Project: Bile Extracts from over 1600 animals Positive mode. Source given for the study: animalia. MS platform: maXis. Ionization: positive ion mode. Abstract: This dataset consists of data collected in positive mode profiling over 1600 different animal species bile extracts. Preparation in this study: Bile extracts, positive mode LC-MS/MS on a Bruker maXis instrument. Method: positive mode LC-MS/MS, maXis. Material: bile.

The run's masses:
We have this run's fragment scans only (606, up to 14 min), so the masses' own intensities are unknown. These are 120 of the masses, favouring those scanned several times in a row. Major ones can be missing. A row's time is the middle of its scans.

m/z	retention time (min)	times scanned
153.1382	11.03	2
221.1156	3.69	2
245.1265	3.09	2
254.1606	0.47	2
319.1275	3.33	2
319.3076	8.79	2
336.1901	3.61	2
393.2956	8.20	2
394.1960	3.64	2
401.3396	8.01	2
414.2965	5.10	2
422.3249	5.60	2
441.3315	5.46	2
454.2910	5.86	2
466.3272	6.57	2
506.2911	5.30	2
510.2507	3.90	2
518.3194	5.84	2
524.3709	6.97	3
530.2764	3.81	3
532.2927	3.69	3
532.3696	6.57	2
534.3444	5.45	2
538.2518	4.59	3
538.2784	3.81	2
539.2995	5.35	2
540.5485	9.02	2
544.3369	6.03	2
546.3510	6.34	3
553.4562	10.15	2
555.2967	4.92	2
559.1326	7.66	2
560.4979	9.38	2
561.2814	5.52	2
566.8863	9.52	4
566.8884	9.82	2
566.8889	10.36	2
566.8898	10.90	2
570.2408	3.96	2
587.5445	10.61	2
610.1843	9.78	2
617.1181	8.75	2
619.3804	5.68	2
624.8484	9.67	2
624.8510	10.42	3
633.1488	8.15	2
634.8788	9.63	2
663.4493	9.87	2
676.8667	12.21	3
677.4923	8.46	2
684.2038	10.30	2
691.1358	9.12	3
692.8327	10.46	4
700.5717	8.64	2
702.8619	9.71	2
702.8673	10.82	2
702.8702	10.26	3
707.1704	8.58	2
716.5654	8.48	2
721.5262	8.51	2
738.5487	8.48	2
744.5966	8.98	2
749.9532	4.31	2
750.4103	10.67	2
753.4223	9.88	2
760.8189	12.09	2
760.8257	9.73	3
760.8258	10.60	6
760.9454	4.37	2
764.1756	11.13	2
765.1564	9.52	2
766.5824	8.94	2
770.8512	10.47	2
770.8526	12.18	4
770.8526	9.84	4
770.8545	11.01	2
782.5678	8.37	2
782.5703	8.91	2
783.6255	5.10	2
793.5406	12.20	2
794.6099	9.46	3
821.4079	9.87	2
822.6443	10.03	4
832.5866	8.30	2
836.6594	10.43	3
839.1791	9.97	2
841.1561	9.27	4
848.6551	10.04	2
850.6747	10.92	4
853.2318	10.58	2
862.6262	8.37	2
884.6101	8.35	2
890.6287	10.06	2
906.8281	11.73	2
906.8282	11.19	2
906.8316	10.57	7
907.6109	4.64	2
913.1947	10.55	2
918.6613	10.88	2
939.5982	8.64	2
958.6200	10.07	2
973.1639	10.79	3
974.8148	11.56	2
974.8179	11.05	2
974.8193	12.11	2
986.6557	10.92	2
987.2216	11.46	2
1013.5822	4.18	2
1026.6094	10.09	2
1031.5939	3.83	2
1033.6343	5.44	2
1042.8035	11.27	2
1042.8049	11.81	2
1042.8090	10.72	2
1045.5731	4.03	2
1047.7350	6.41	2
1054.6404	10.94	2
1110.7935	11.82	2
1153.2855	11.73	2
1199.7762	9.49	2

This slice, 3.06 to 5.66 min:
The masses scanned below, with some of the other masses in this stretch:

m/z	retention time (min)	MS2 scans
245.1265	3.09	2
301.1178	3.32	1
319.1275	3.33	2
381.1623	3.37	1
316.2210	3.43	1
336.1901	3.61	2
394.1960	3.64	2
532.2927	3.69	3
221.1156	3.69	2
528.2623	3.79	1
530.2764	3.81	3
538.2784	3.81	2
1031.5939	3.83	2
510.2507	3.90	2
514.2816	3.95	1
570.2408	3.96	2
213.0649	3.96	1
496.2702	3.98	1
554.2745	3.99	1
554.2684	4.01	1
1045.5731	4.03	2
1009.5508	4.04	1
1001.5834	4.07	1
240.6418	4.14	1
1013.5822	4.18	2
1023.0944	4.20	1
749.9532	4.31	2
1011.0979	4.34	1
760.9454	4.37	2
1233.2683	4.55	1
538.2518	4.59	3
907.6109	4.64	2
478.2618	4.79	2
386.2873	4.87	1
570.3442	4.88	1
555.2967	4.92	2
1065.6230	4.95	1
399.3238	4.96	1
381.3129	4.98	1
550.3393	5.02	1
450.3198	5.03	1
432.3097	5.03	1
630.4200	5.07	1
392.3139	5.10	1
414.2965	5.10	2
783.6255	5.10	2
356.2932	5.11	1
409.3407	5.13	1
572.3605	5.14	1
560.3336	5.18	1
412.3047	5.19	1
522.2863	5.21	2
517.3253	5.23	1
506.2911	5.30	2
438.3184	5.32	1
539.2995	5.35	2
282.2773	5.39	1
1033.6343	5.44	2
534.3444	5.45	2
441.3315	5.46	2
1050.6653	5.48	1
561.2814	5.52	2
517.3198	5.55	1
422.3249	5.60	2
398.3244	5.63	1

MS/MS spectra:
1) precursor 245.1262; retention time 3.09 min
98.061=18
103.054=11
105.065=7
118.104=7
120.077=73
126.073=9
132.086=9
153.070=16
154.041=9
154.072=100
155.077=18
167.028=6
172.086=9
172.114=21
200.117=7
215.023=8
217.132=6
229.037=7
Composition C14H17N2O2+; not identified further. This scan alone may not settle the call.

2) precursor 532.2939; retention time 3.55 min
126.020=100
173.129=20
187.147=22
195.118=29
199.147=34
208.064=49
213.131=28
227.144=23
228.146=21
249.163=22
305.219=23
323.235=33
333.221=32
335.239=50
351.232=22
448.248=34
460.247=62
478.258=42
Ion C26H46NO8S+, likely [M+H]+ of C26H45NO8S; structure open. Class: Steroids and steroid derivatives.
Possible structures for C26H45NO8S [M+H]+ (probability):
  14% CC(CCC(=O)NCCS(=O)(=O)O)C1CCC2(O)C3C(O)CC4CC(O)CC(O)C4(C)C3CCC12C
  7% CC(CCC(=O)NCCS(=O)(=O)O)C1CCC2C3C(O)C(O)C4CC(O)CCC4(C)C3CCC12CO (in silico)
  4% CC(CCC(=O)NCCS(=O)(=O)O)C1CCC2C3C(O)CC4C(O)C(O)CCC4(C)C3CC(O)C12C
  3% CC(CCC(=O)NCCS(=O)(=O)O)C1CCC2C3C(O)CC4CC(O)CCC4(CO)C3CC(O)C12C (in silico)
  72% other
Fragment ions:
  478.258: C26H40NO5S+ loss of 3 H2O
  448.248: C25H38NO4S+
  323.235: C23H31O+
  249.163: C19H21+
  213.131: C12H21OS+
  208.064: C7H14NO4S+
  199.147: C15H19+
  187.147: C14H19+

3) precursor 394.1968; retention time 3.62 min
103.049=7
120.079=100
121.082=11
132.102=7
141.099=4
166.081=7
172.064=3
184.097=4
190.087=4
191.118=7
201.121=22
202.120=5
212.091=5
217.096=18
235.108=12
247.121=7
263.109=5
Ion C19H28N3O6+, likely [M+H]+ of C19H27N3O6; structure open. Class: Polypeptides.
Possible structures for C19H27N3O6 [M+H]+ (probability):
  19% Phe-Asp-Ile, CCC(C)C(NC(=O)C(CC(=O)O)NC(=O)C(N)Cc1ccccc1)C(=O)O
  13% Phe-Asp-Leu, CC(C)CC(NC(=O)C(CC(=O)O)NC(=O)C(N)Cc1ccccc1)C(=O)O
  68% other
Fragment ions:
  247.121: C17H15N2+
  235.108: C12H15N2O3+ loss of C7H13NO3
  217.096: C12H13N2O2+ loss of C7H15NO4
  212.091: C10H14NO4+ loss of C9H14N2O2
  202.120: C13H16NO+ loss of C6H12N2O5
  201.121: C9H17N2O3+ loss of C10H11NO3
  191.118: C11H15N2O+
  166.081: C4H12N3O4+
  132.102: C6H14NO2+
  120.079: C8H10N+
  103.049: C3H7N2O2+

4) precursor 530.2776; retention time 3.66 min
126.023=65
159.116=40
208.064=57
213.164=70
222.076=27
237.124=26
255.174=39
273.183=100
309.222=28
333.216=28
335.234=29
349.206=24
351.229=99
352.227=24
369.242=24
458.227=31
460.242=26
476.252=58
Composition C26H44NO8S+; not identified further. Class: Steroids and steroid derivatives. This scan alone may not settle the call.
Fragment ions:
  351.229: C24H31O2+
  335.234: C24H31O+
  309.222: C19H33OS+
  273.183: C18H25O2+
  213.164: C16H21+
  208.064: C7H14NO4S+
  159.116: C12H15+
  126.023: C2H8NO3S+

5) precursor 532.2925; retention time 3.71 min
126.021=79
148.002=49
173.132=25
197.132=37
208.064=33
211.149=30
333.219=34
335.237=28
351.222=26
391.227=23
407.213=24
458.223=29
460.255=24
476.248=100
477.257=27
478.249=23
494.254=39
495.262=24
Best ion formula, uncertain: C26H46NO8S+. Class: Steroids and steroid derivatives.
Possible structures for C26H45NO8S [M+H]+ (probability):
  7% CC(CCC(=O)NCCS(=O)(=O)O)C1CCC2C3C(O)CC4C(O)C(O)CCC4(C)C3CC(O)C12C
  6% CCC12CCC(O)CC1C(O)C(O)C1C3CCC(C(C)CCC(=O)NCCS(=O)(=O)O)C3C(O)CC12
  6% CC(CCC(=O)NCCS(=O)(=O)O)C1CCC2(O)C3C(O)CC4CC(O)CC(O)C4(C)C3CCC12C
  4% CC(CCC(=O)NCCS(=O)(=O)O)C1CCC2C3C(O)C(O)C4CC(O)CCC4(C)C3CC(O)C12C (in silico)
  77% other
Fragment ions:
  391.227: C23H35O3S+
  333.219: C24H29O+
  208.064: C7H14NO4S+
  197.132: C15H17+
  173.132: C13H17+
  126.021: C2H8NO3S+

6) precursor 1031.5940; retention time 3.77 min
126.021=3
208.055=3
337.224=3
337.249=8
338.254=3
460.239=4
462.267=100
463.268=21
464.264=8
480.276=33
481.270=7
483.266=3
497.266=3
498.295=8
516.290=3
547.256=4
Composition C52H91N2O14S2+; not identified further. This scan alone may not settle the call.
Possible structures for C26H45NO7S [2M+H]+ (probability):
  12% Taurocholic acid, CC(CCC(=O)NCCS(=O)(=O)O)C1CCC2C3C(O)CC4CC(O)CCC4(C)C3CC(O)C12C
  3% taurohyocholic acid, CC(CCC(=O)NCCS(=O)(=O)O)C1CCC2C3C(O)C(O)C4CC(O)CCC4(C)C3CCC12C
  85% other

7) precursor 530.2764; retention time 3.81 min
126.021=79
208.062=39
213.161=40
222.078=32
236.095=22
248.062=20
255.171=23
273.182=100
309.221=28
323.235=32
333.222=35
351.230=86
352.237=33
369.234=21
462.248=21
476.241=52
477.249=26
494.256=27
Ion C26H44NO8S+, likely [M+H]+ of C26H43NO8S; structure open. Class: Steroids and steroid derivatives.
Fragment ions:
  494.256: C26H40NO6S+ loss of 2 H2O
  477.249: C23H41O8S+ loss of C3H3N
  323.235: C23H31O+
  309.221: C19H33OS+
  273.182: C18H25O2+
  236.095: C9H18NO4S+
  222.078: C8H16NO4S+
  213.161: C16H21+
  208.062: C7H14NO4S+
  126.021: C2H8NO3S+

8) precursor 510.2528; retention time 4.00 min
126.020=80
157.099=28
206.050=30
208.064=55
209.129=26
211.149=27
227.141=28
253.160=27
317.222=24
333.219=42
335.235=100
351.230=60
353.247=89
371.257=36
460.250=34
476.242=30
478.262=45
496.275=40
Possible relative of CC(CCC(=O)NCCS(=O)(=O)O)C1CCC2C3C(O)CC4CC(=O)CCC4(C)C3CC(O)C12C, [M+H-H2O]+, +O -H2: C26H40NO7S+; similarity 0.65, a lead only.

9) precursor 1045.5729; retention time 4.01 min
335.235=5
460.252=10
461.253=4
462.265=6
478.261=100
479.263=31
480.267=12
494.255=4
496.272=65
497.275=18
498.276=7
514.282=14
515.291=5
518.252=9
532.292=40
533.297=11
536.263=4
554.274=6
Best ion formula, uncertain: C52H89N2O15S2+. Another ion of the same compound would help confirm this.

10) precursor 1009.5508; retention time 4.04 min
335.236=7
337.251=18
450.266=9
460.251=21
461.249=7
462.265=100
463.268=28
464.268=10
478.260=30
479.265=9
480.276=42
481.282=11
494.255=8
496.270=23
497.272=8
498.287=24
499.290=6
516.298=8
Best ion formula, uncertain: C52H85N2O13S2+. Another ion of the same compound would help confirm this.

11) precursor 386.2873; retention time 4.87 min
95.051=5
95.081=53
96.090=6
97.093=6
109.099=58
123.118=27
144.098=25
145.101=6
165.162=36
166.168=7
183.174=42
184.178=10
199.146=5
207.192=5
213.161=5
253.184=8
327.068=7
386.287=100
Best ion formula, uncertain: C21H40NO5+. This scan alone may not settle the call.

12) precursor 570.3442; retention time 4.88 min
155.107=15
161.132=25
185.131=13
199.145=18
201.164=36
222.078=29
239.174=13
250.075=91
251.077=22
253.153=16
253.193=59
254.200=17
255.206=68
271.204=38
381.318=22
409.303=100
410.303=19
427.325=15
Ion C30H52NO7S+, likely [M+H]+ of C30H51NO7S; structure open. Class: Steroids and steroid derivatives. This scan alone may not settle the call.
Fragment ions:
  410.303: C27H40NO2+
  381.318: C24H45OS+ loss of C6H7NO6
  271.204: C19H27O+
  253.193: C19H25+
  250.075: C9H16NO5S+
  222.078: C8H16NO4S+
  201.164: C15H21+
  185.131: C14H17+
  161.132: C12H17+
  155.107: C9H15O2+

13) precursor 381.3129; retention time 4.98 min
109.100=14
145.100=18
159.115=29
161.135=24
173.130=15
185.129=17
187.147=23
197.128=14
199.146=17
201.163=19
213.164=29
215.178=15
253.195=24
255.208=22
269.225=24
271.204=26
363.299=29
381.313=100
Best ion formula, uncertain: C27H41O+.
Fragment ions:
  381.313: C27H41O+ precursor
  271.204: C19H27O+ loss of C8H14
  269.225: C20H29+ loss of C7H12O
  255.208: C19H27+ loss of C8H14O
  253.195: C19H25+ loss of C8H16O
  215.178: C16H23+ loss of C11H18O
  213.164: C16H21+ loss of C11H20O
  201.163: C15H21+ loss of C12H20O
  199.146: C15H19+ loss of C12H22O
  187.147: C14H19+ loss of C13H22O
  159.115: C12H15+
  145.100: C11H13+
  109.100: C8H13+

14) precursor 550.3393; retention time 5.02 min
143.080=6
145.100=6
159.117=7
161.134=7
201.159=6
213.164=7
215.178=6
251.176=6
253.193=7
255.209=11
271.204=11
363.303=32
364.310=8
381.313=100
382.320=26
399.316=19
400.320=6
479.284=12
Best ion formula, uncertain: C27H52NO8S+. Another ion of the same compound would help confirm this.
Fragment ions:
  479.284: C27H43O5S+
  381.313: C24H45OS+ loss of C3H7NO7
  271.204: C19H27O+
  255.209: C19H27+
  253.193: C19H25+
  215.178: C16H23+
  159.117: C12H15+
  145.100: C11H13+

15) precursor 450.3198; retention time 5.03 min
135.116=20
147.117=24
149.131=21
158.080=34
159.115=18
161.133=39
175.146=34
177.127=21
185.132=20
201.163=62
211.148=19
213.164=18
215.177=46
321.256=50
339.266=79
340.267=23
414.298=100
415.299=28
Likely Glycoursodeoxycholic acid, CC(CCC(=O)NCC(=O)O)C1CCC2C3C(O)CC4CC(O)CCC4(C)C3CCC12C (C26H43NO5, [M+H]+). Class: Steroids and steroid derivatives.
Possible structures for C26H43NO5 [M+H]+ (probability):
  84% Glycoursodeoxycholic acid, CC(CCC(=O)NCC(=O)O)C1CCC2C3C(O)CC4CC(O)CCC4(C)C3CCC12C
  3% glycodeoxycholic acid, CC(CCC(=O)NCC(=O)O)C1CCC2C3CCC4CC(O)CCC4(C)C3CC(O)C12C
  13% other
Fragment ions:
  414.298: C26H40NO3+ loss of 2 H2O
  339.266: C24H35O+
  321.256: C24H33+
  215.177: C16H23+
  213.164: C16H21+
  211.148: C16H19+
  201.163: C15H21+
  185.132: C14H17+
  177.127: C12H17O+
  161.133: C12H17+
  159.115: C12H15+
  158.080: C7H12NO3+ (*C(C)CCC(=O)NCC(=O)O)
  149.131: C11H17+
  147.117: C11H15+
  135.116: C10H15+

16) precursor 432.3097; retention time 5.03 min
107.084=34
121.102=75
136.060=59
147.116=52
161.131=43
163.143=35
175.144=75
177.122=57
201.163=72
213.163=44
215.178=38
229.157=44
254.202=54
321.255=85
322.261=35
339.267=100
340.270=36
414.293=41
Likely Glycoursodeoxycholic acid, CC(CCC(=O)NCC(=O)O)C1CCC2C3C(O)CC4CC(O)CCC4(C)C3CCC12C (C26H43NO5, [M+H-H2O]+). Class: Steroids and steroid derivatives.
Possible structures (probability):
  81% Glycoursodeoxycholic acid, CC(CCC(=O)NCC(=O)O)C1CCC2C3C(O)CC4CC(O)CCC4(C)C3CCC12C as [M+H-H2O]+
  6% CC(CCC(=O)NCC(=O)O)C1CCC2C3CC=C4CC(O)CCC4(C)C3CCC12C as [M+H]+
  4% Glycohyodeoxycholic acid, CC(CCC(=O)NCC(=O)O)C1CCC2C3CC(O)C4CC(O)CCC4(C)C3CCC12C as [M+H-H2O]+
  9% other
Fragment ions:
  339.267: C24H35O+ loss of C2H7NO3
  321.255: C24H33+
  229.157: C16H21O+
  215.178: C16H23+
  213.163: C16H21+
  201.163: C15H21+
  161.131: C12H17+
  147.116: C11H15+
  136.060: C4H10NO4+
  107.084: C8H11+

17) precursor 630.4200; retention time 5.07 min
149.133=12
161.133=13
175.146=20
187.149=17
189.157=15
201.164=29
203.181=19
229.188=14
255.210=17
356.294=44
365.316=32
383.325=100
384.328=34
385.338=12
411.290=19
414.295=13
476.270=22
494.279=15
Composition C33H60NO10+; not identified further. Another ion of the same compound would help confirm this.

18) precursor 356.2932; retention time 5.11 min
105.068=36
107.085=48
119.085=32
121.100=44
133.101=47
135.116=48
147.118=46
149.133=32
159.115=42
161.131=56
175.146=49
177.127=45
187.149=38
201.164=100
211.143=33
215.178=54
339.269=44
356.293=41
Ion C24H38NO+, likely [M+H-2H2O]+ of C24H41NO3; structure open. Class: Steroids and steroid derivatives.
Possible structures (probability):
  16% CC(CCC(N)=O)C1CCC2C3C(O)CC4CC(O)CCC4(C)C3CCC12C as [M+H-2H2O]+
  11% CC(CCC(N)=O)C1CCC2C3CC(O)C4CC(O)CCC4(C)C3CCC12C as [M+H-2H2O]+ (in silico)
  10% CC(CCC(N)=O)C1CCC2C3=CCC4CC(O)CCC4(C)C3CCC21C as [M+H-H2O]+
  63% other
Fragment ions:
  356.293: C24H38NO+ precursor
  339.269: C24H35O+ loss of NH3
  215.178: C16H23+ loss of C8H15NO
  201.164: C15H21+ loss of C9H17NO
  177.127: C12H17O+ loss of C12H21N
  175.146: C13H19+ loss of C11H19NO
  161.131: C12H17+ loss of C12H21NO
  159.115: C12H15+ loss of C12H23NO
  149.133: C11H17+
  135.116: C10H15+
  133.101: C10H13+
  121.100: C9H13+
  119.085: C9H11+
  107.085: C8H11+
  105.068: C8H9+

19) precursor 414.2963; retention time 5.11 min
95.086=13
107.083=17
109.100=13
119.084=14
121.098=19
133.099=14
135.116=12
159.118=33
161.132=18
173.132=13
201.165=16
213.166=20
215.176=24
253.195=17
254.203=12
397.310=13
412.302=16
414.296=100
Comes out with scan 15, and the two masses fit one molecule, C26H43NO5, as [M+H]+ there and [M+H-2H2O]+ here. Going by this scan only: Ion C24H41NNaO3+, likely [M+Na]+ of C24H41NO3; structure open. Class: Steroids and steroid derivatives. Another ion of the same compound would help confirm this.
Fragment ions:
  414.296: C24H41NNaO3+ precursor
  201.165: C15H21+
  173.132: C13H17+
  161.132: C12H17+
  135.116: C10H15+
  109.100: C8H13+
  95.086: C7H11+

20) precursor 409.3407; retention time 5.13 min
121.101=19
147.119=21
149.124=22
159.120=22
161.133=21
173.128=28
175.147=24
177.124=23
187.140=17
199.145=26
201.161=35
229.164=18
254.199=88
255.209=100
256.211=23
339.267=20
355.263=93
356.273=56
Best ion formula, uncertain: C24H45N2O3+. This scan alone may not settle the call.

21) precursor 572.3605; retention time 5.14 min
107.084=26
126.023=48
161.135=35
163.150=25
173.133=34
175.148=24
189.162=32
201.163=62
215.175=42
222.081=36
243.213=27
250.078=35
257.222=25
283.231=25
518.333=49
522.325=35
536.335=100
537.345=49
Ion C30H54NO7S+, likely [M+H]+ of C30H53NO7S; structure open. Class: Steroids and steroid derivatives. This scan alone may not settle the call.
Possible structures for C30H53NO7S [M+H]+ (probability):
  10% CC(CCC(C)C1CCC2C3C(O)CC4CC(O)CCC4(C)C3CC(O)C12C)C(C)C(=O)NCCS(=O)(=O)O (in silico)
  3% CC(C)C(CCC(C)C1CCC2C3C(O)CC4CC(O)CCC4(C)C3CC(O)C12C)C(=O)NCCS(=O)(=O)O (in silico)
  87% other
Fragment ions:
  536.335: C30H50NO5S+ loss of 2 H2O
  522.325: C29H48NO5S+
  243.213: C15H31S+
  201.163: C15H21+
  189.162: C14H21+
  175.148: C13H19+
  173.133: C13H17+
  161.135: C9H21S+
  107.084: C8H11+

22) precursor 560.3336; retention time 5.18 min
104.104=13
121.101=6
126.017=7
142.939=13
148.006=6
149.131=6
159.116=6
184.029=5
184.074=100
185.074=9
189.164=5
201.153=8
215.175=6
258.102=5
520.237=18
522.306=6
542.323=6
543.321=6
A weak lead: LPC 20:4;O, C28H50NO8P, [M+H]+.
Fragment ions:
  542.323: C28H49NO7P+ loss of H2O
  189.164: C14H21+
  159.116: C12H15+
  149.131: C11H17+
  126.017: C5H4NO3+
  121.101: C9H13+

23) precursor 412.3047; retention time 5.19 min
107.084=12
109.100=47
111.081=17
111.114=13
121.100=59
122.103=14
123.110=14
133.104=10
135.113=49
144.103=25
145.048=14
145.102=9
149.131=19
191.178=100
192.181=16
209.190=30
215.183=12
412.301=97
Best ion formula, uncertain: C23H42NO5+.
Fragment ions:
  412.301: C23H42NO5+ precursor
  209.190: C14H25O+
  191.178: C14H23+
  149.131: C11H17+
  145.048: C6H9O4+
  121.100: C9H13+
  111.081: C7H11O+
  109.100: C8H13+
  107.084: C8H11+

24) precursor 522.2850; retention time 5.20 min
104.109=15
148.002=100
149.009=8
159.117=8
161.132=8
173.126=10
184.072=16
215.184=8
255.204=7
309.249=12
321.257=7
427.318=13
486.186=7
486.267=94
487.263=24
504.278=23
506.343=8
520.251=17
[M+Na]+ of C26H45NO6S; a weak lead is Taurodeoxycholic acid, CC(CCC(=O)NCCS(=O)(=O)O)C1CCC2C3CCC4CC(O)CCC4(C)C3CC(O)C12C or something close to it. Class: Steroids and steroid derivatives.
Possible structures for C26H45NO6S [M+Na]+ (probability):
  38% Taurodeoxycholic acid, CC(CCC(=O)NCCS(=O)(=O)O)C1CCC2C3CCC4CC(O)CCC4(C)C3CC(O)C12C
  4% Taurochenodeoxycholic acid, CC(CCC(=O)NCCS(=O)(=O)O)C1CCC2C3C(O)CC4CC(O)CCC4(C)C3CCC12C
  58% other
Fragment ions:
  427.318: C26H44NaO3+ loss of HNO3S
  161.132: C12H17+
  159.117: C12H15+
  149.009: C4H5O6+

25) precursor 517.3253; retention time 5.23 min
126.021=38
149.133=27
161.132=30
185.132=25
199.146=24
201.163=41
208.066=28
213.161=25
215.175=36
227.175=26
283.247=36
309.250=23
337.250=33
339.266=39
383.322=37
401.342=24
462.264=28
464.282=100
Best ion formula, uncertain: C27H50O7P+. This scan alone may not settle the call.

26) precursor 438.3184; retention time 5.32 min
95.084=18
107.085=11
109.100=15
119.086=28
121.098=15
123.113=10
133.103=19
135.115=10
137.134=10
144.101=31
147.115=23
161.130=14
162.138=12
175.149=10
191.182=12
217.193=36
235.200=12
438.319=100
Best ion formula, uncertain: C25H44NO5+.
Fragment ions:
  438.319: C25H44NO5+ precursor
  217.193: C16H25+
  147.115: C11H15+
  144.101: C7H14NO2+
  135.115: C10H15+
  119.086: C9H11+
  109.100: C8H13+
  107.085: C8H11+
  95.084: C7H11+

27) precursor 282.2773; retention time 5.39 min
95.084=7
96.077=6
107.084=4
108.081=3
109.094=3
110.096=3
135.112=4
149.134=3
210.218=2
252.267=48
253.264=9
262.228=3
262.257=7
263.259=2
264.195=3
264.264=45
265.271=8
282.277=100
Composition C18H36NO+; not identified further. This scan alone may not settle the call.

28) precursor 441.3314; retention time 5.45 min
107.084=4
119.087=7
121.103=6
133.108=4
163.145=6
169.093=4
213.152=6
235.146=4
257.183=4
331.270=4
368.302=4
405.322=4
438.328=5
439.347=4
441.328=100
Best ion formula, uncertain: C27H46NaO3+. This scan alone may not settle the call.

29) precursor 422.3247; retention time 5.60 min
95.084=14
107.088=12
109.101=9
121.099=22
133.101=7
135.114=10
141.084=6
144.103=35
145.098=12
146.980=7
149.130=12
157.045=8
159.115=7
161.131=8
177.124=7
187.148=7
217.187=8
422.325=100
Best ion formula, uncertain: C25H44NO4+.

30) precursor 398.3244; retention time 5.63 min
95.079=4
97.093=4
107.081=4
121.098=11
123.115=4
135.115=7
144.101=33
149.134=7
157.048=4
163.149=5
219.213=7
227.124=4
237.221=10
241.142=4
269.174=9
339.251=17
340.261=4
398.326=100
Composition C23H44NO4+; not identified further. This scan alone may not settle the call.
Fragment ions:
  398.326: C23H44NO4+ precursor
  339.251: C20H35O4+ loss of C3H9N
  269.174: C15H25O4+ loss of C8H19N
  241.142: C13H21O4+ loss of C10H23N
  237.221: C16H29O+ loss of C7H15NO3
  157.048: C7H9O4+
  144.101: C7H14NO2+
  123.115: C9H15+

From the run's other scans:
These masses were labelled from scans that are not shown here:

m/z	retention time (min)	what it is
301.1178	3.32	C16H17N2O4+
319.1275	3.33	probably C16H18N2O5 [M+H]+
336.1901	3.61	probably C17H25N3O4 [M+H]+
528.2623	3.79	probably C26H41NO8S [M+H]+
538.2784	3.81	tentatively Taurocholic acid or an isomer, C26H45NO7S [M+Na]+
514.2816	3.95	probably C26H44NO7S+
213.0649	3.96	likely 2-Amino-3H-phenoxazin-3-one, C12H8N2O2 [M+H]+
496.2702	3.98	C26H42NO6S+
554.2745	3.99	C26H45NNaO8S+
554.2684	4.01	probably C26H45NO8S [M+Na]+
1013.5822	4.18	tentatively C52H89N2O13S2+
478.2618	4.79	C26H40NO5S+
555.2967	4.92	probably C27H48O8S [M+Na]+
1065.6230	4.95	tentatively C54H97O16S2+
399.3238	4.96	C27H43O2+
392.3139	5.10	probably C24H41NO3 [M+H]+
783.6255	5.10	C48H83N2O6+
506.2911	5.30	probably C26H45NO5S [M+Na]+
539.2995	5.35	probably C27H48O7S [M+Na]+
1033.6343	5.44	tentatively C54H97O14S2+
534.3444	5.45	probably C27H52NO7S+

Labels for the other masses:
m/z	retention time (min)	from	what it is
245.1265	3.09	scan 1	probably C14H17N2O2+
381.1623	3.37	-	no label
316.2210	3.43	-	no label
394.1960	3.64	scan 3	probably C19H27N3O6 [M+H]+
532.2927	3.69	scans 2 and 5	probably C26H45NO8S [M+H]+
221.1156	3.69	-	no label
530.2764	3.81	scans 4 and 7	probably C26H43NO8S [M+H]+
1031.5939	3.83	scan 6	probably C52H91N2O14S2+
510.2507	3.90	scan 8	no label
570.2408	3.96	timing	probably [M+K]+ of the molecule that gives 554.2684 (C26H45NO8S)
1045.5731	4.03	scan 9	tentatively C52H89N2O15S2+
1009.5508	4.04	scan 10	tentatively C52H85N2O13S2+
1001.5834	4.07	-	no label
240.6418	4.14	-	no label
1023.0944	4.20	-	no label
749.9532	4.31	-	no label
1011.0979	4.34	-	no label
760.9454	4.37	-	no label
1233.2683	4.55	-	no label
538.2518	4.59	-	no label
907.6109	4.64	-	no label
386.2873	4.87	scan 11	tentatively C21H40NO5+
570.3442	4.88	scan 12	probably C30H51NO7S [M+H]+
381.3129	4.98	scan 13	tentatively C27H41O+
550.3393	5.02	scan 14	tentatively C27H52NO8S+
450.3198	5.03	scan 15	likely Glycoursodeoxycholic acid, C26H43NO5 [M+H]+
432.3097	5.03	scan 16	likely Glycoursodeoxycholic acid, C26H43NO5 [M+H-H2O]+
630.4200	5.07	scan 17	probably C33H60NO10+
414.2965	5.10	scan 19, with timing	probably C24H41NO3 [M+Na]+, though it may just be [M+H-2H2O]+ of the molecule that gives 450.3198 (likely Glycoursodeoxycholic acid)
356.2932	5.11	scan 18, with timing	probably [M+H-2H2O]+ of the molecule that gives 392.3139 (C24H41NO3)
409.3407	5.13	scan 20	tentatively C24H45N2O3+
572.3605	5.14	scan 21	probably C30H53NO7S [M+H]+
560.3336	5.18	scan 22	tentatively LPC 20:4;O, C28H50NO8P [M+H]+
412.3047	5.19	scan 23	tentatively C23H42NO5+
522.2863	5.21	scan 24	tentatively Taurodeoxycholic acid or an isomer, C26H45NO6S [M+Na]+
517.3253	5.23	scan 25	tentatively C27H50O7P+
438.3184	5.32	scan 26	tentatively C25H44NO5+
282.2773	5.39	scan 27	probably C18H36NO+
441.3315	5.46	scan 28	tentatively C27H46NaO3+
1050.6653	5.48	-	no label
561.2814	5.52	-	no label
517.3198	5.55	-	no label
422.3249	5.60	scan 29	tentatively C25H44NO4+
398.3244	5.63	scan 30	probably C23H44NO4+

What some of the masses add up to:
- At 4.01 min, 2 masses probably come from one molecule, C26H45NO8S: 554.2684 [M+Na]+ and 570.2408 [M+K]+.
- At 5.10 min, 2 masses probably come from one molecule, C24H41NO3: 392.3139 [M+H]+ and 356.2932 [M+H-2H2O]+.